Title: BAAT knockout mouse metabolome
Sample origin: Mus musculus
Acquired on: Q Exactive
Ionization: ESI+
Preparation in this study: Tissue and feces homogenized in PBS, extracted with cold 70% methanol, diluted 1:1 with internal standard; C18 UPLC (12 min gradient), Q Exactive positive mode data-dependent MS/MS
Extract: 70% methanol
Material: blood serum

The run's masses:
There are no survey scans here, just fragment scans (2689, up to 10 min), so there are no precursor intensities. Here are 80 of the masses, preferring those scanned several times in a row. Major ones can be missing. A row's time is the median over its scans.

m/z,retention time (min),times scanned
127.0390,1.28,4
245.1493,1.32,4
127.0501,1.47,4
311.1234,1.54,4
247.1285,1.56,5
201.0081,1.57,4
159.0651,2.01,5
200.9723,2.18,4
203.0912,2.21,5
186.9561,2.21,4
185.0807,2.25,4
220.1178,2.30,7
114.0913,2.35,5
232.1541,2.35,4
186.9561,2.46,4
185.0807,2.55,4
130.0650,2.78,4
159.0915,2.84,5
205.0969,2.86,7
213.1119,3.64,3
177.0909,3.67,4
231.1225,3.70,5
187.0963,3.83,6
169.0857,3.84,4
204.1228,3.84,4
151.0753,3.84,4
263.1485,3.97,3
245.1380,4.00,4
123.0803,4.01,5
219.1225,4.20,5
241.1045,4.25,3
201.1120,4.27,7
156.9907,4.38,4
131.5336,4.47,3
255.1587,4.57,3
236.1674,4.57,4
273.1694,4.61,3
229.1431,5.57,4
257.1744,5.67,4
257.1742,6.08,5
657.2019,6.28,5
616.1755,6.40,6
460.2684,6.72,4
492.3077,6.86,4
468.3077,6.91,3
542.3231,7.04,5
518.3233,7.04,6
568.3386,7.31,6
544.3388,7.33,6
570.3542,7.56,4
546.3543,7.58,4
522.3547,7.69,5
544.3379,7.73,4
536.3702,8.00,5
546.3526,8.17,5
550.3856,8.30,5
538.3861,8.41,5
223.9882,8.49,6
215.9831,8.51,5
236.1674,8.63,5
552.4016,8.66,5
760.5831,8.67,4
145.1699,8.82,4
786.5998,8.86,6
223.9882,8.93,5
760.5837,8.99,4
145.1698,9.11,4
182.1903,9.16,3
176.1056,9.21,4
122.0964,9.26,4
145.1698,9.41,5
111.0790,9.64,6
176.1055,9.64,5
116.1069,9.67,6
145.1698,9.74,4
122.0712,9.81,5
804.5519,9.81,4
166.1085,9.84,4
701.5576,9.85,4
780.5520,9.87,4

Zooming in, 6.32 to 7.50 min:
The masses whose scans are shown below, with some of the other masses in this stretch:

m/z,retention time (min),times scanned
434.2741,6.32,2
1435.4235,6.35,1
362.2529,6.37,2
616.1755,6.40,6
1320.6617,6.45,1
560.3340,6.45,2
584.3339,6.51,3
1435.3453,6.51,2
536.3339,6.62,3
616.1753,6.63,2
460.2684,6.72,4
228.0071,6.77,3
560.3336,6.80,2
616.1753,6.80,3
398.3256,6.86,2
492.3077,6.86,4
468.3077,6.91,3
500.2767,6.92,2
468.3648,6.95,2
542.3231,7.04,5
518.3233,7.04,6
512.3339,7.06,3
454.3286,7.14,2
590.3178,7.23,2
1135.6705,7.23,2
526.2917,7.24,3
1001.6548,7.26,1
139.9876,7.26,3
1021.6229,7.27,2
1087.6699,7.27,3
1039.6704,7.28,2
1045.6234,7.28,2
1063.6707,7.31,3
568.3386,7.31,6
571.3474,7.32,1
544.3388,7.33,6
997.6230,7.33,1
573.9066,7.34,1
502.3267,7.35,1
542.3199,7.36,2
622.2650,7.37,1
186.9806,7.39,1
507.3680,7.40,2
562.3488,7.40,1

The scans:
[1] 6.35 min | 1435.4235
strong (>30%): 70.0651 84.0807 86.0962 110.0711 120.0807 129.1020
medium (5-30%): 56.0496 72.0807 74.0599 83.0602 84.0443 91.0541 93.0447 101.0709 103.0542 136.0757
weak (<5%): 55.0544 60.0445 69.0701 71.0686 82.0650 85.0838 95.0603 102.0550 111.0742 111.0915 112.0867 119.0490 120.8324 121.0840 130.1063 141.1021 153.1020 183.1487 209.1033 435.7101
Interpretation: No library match. Formula: undetermined. By mass alone: 136.0757 C8H10NO+, 129.1020 C6H13N2O+, 120.0807 C8H10N+, 110.0711 C5H8N3+, 103.0542 C8H7+, 101.0709 C4H9N2O+, 93.0447 C5H5N2+, 91.0541 C7H7+, 86.0962 C5H12N+, 84.0807 C5H10N+, 84.0443 C4H6NO+, 83.0602 C4H7N2+, 74.0599 C3H8NO+, 72.0807 C4H10N+, 70.0651 C4H8N+, 56.0496 C3H6N+.

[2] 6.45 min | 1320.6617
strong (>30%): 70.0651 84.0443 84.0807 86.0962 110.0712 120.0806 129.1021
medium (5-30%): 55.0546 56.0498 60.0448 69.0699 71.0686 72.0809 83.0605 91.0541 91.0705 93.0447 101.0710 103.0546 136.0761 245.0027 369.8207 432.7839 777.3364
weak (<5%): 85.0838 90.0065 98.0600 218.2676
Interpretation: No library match. Formula: undetermined. By mass alone: 136.0761 C8H10NO+, 129.1021 C6H13N2O+, 120.0806 C8H10N+, 110.0712 C5H8N3+, 103.0546 C8H7+, 101.0710 C4H9N2O+, 93.0447 C5H5N2+, 91.0541 C7H7+, 86.0962 C5H12N+, 84.0807 C5H10N+, 84.0443 C4H6NO+, 83.0605 C4H7N2+, 72.0809 C4H10N+, 70.0651 C4H8N+, 69.0699 C5H9+, 60.0448 C2H6NO+, 56.0498 C3H6N+, 55.0546 C4H7+.

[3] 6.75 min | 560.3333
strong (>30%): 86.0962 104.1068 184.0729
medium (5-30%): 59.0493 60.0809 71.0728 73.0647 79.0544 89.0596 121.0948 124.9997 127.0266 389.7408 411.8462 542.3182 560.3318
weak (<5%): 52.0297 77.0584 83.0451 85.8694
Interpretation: Likely formula C28H50NO8P ([M+H]+, ion C28H51NO8P+). (p = 0.96). Likely class: Glycerophospholipids.
Peak formulas, by exact mass: 59.0493 = C3H7O+; 60.0809 = C3H10N+; 73.0647 = C4H9O+; 79.0544 = C6H7+; 86.0962 = C5H12N+; 104.1068 = C5H14NO+; 124.9997 = C2H6O4P+; 184.0729 = C5H15NO4P+; 560.3318 = C28H51NO8P+ (precursor)

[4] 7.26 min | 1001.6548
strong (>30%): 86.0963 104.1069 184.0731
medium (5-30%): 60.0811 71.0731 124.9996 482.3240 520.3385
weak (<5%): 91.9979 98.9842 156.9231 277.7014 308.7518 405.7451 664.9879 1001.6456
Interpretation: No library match. Formula: undetermined. By mass alone: 104.1069 C5H14NO+, 86.0963 C5H12N+, 60.0811 C3H10N+.

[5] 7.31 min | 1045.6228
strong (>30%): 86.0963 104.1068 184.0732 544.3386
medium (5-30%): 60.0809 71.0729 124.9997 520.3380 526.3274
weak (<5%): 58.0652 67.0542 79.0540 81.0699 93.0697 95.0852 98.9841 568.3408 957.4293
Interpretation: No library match. Formula: undetermined. By mass alone: 104.1068 C5H14NO+, 86.0963 C5H12N+, 60.0809 C3H10N+.

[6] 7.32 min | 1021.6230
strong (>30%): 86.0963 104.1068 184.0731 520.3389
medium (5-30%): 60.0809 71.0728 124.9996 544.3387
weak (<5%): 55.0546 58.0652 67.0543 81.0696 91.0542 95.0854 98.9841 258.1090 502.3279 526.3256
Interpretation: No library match. Formula: undetermined. By mass alone: 104.1068 C5H14NO+, 86.0963 C5H12N+, 60.0809 C3H10N+.

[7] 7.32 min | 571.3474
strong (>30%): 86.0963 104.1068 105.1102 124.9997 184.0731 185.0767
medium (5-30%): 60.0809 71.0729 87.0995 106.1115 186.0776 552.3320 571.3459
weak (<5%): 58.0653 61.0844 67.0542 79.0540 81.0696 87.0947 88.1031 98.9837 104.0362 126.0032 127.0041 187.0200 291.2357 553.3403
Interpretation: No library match. Formula: undetermined. By mass alone: 104.1068 C5H14NO+, 86.0963 C5H12N+, 60.0809 C3H10N+.

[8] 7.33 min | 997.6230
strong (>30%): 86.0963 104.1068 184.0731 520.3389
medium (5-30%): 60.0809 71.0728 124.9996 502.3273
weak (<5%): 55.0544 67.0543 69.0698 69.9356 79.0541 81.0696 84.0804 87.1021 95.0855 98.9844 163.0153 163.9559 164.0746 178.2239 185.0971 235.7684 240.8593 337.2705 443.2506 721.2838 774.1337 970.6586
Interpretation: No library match. Formula: undetermined. By mass alone: 104.1068 C5H14NO+, 86.0963 C5H12N+, 60.0809 C3H10N+.

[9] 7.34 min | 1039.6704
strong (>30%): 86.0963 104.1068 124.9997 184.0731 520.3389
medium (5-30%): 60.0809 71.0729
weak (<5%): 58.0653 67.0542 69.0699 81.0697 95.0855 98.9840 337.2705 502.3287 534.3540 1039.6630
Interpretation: Best ion formula, uncertain: C52H101N2O14P2+. (p = 0.80). Likely class: Glycerophospholipids.
Peak formulas, by exact mass: 60.0809 = C3H10N+; 86.0963 = C5H12N+; 104.1068 = C5H14NO+; 124.9997 = C2H6O4P+; 184.0731 = C5H15NO4P+; 1039.6630 = C52H101N2O14P2+ (precursor)

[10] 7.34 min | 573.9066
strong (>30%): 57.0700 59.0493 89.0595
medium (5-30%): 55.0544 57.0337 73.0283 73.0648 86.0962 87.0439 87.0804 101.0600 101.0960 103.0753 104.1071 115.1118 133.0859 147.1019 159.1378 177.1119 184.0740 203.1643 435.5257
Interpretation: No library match. Formula: undetermined. By mass alone: 159.1378 C9H19O2+, 147.1019 C7H15O3+, 133.0859 C6H13O3+, 115.1118 C7H15O+, 104.1071 C5H14NO+, 103.0753 C5H11O2+, 101.0960 C6H13O+, 101.0600 C5H9O2+, 89.0595 C4H9O2+, 87.0804 C5H11O+, 87.0439 C4H7O2+, 86.0962 C5H12N+, 73.0648 C4H9O+, 73.0283 C3H5O2+, 59.0493 C3H7O+, 57.0700 C4H9+, 57.0337 C3H5O+, 55.0544 C4H7+.

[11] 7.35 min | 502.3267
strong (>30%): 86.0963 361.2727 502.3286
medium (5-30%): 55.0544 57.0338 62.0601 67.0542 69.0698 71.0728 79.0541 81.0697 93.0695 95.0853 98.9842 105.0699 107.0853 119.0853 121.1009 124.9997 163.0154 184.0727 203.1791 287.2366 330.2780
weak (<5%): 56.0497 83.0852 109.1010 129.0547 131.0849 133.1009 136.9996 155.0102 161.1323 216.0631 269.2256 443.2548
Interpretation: Likely formula C24H50NO6P ([M+Na]+, ion C24H50NNaO6P+). Another ion of the same compound would help confirm this. (p = 0.77).
Peak formulas, by exact mass: 55.0544 = C4H7+; 56.0497 = C3H6N+; 57.0338 = C3H5O+; 62.0601 = C2H8NO+; 67.0542 = C5H7+; 69.0698 = C5H9+; 79.0541 = C6H7+; 81.0697 = C6H9+; 83.0852 = C6H11+; 86.0963 = C5H12N+; 93.0695 = C7H9+; 95.0853 = C7H11+; 105.0699 = C8H9+; 107.0853 = C8H11+; 109.1010 = C8H13+; 119.0853 = C9H11+; 121.1009 = C9H13+; 129.0547 = C6H9O3+; 131.0849 = C10H11+; 133.1009 = C10H13+; 161.1323 = C12H17+; 203.1791 = C15H23+; 269.2256 = C20H29+; 330.2780 = C22H36NO+; 361.2727 = C23H37O3+; 502.3286 = C24H50NNaO6P+ (precursor)

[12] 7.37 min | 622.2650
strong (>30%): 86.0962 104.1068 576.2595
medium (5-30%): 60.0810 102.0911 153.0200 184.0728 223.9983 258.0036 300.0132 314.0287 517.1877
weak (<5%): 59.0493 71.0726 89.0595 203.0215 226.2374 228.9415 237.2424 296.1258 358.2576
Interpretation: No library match. Candidate ion formulas, none certain: C34H40NO10+ 0.46. Precursor loses CH2O2 to 576.2595. By mass alone: 104.1068 C5H14NO+, 102.0911 C5H12NO+, 86.0962 C5H12N+, 60.0810 C3H10N+.

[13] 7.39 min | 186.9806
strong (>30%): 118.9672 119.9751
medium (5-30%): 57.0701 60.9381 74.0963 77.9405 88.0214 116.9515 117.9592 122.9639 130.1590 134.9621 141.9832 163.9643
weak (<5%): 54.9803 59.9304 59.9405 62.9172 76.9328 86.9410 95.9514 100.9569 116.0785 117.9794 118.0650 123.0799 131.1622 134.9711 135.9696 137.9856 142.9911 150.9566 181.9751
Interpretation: Reads as inorganic or metal-containing ion. (p = 0.80)

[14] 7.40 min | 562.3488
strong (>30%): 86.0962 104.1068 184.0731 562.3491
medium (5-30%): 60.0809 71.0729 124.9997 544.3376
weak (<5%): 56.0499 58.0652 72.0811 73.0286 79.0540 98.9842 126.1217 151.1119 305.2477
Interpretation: Probably PC 20:2, C28H52NO8P, as [M+H]+. (p = 0.83).
Peak formulas, by exact mass: 60.0809 = C3H10N+; 86.0962 = C5H12N+; 104.1068 = C5H14NO+; 124.9997 = C2H6O4P+; 184.0731 = C5H15NO4P+; 544.3376 = C28H51NO7P+; 562.3491 = C28H53NO8P+ (precursor)

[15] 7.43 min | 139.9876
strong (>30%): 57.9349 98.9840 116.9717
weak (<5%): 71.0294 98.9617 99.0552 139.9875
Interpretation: Reads as inorganic or metal-containing ion. (p = 0.80)

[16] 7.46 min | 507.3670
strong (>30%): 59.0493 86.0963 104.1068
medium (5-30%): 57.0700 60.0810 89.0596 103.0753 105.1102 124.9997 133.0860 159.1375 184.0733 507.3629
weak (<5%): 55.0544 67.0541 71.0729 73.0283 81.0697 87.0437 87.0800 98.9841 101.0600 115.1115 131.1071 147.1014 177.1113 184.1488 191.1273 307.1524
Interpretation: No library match. Formula: undetermined. By mass alone: 159.1375 C9H19O2+, 133.0860 C6H13O3+, 104.1068 C5H14NO+, 103.0753 C5H11O2+, 89.0596 C4H9O2+, 86.0963 C5H12N+, 60.0810 C3H10N+, 59.0493 C3H7O+, 57.0700 C4H9+.

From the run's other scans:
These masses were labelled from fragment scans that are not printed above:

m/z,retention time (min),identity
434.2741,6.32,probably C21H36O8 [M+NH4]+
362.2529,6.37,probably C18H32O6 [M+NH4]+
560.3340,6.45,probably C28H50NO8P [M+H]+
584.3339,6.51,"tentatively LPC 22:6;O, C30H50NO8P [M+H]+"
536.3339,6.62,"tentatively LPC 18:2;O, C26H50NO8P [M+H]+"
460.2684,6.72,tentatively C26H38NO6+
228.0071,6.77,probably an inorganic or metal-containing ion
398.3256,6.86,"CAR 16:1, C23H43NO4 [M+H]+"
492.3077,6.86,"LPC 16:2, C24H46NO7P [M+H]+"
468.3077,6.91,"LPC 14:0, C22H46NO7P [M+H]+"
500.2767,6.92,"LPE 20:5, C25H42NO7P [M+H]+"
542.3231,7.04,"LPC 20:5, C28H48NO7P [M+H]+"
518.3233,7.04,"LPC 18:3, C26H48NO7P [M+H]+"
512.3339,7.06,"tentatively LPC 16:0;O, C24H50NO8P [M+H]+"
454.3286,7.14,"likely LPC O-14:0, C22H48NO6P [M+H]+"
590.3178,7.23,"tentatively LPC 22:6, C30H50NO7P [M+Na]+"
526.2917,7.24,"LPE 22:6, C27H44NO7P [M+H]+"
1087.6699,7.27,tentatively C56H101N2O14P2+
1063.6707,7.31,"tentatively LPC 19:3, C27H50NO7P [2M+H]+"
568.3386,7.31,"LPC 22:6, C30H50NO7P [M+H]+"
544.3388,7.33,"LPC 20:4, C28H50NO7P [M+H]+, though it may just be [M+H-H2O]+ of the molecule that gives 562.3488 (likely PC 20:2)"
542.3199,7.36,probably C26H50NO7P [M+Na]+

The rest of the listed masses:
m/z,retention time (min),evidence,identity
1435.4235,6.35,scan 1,no label
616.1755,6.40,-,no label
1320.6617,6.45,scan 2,no label
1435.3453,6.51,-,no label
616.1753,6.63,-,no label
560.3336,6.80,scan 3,probably C28H50NO8P [M+H]+
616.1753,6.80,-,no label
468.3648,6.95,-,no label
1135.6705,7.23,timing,probably [2M+H]+ of the molecule that gives 568.3386 (LPC 22:6)
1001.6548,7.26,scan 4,no label
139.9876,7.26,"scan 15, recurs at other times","probably an inorganic or metal-containing ion (perhaps background, or a peak's tail)"
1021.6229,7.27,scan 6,no label
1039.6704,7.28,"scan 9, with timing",probably [2M+H]+ of the molecule that gives 542.3199 (C26H50NO7P)
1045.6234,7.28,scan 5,no label
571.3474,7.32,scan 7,no label
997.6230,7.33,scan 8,no label
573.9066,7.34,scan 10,no label
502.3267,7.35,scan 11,probably C24H50NO6P [M+Na]+
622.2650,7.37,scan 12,no label
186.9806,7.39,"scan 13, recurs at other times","probably an inorganic or metal-containing ion (perhaps background, or a peak's tail)"
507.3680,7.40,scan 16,no label
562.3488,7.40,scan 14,"likely PC 20:2, C28H52NO8P [M+H]+"

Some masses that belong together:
- At 7.31 min, 2 masses probably come from one molecule, LPC 22:6 (C30H50NO7P): 568.3386 [M+H]+ and 1135.6705 [2M+H]+.
- At 7.36 min, 2 masses probably come from one molecule, C26H50NO7P: 542.3199 [M+Na]+ and 1039.6704 [2M+H]+.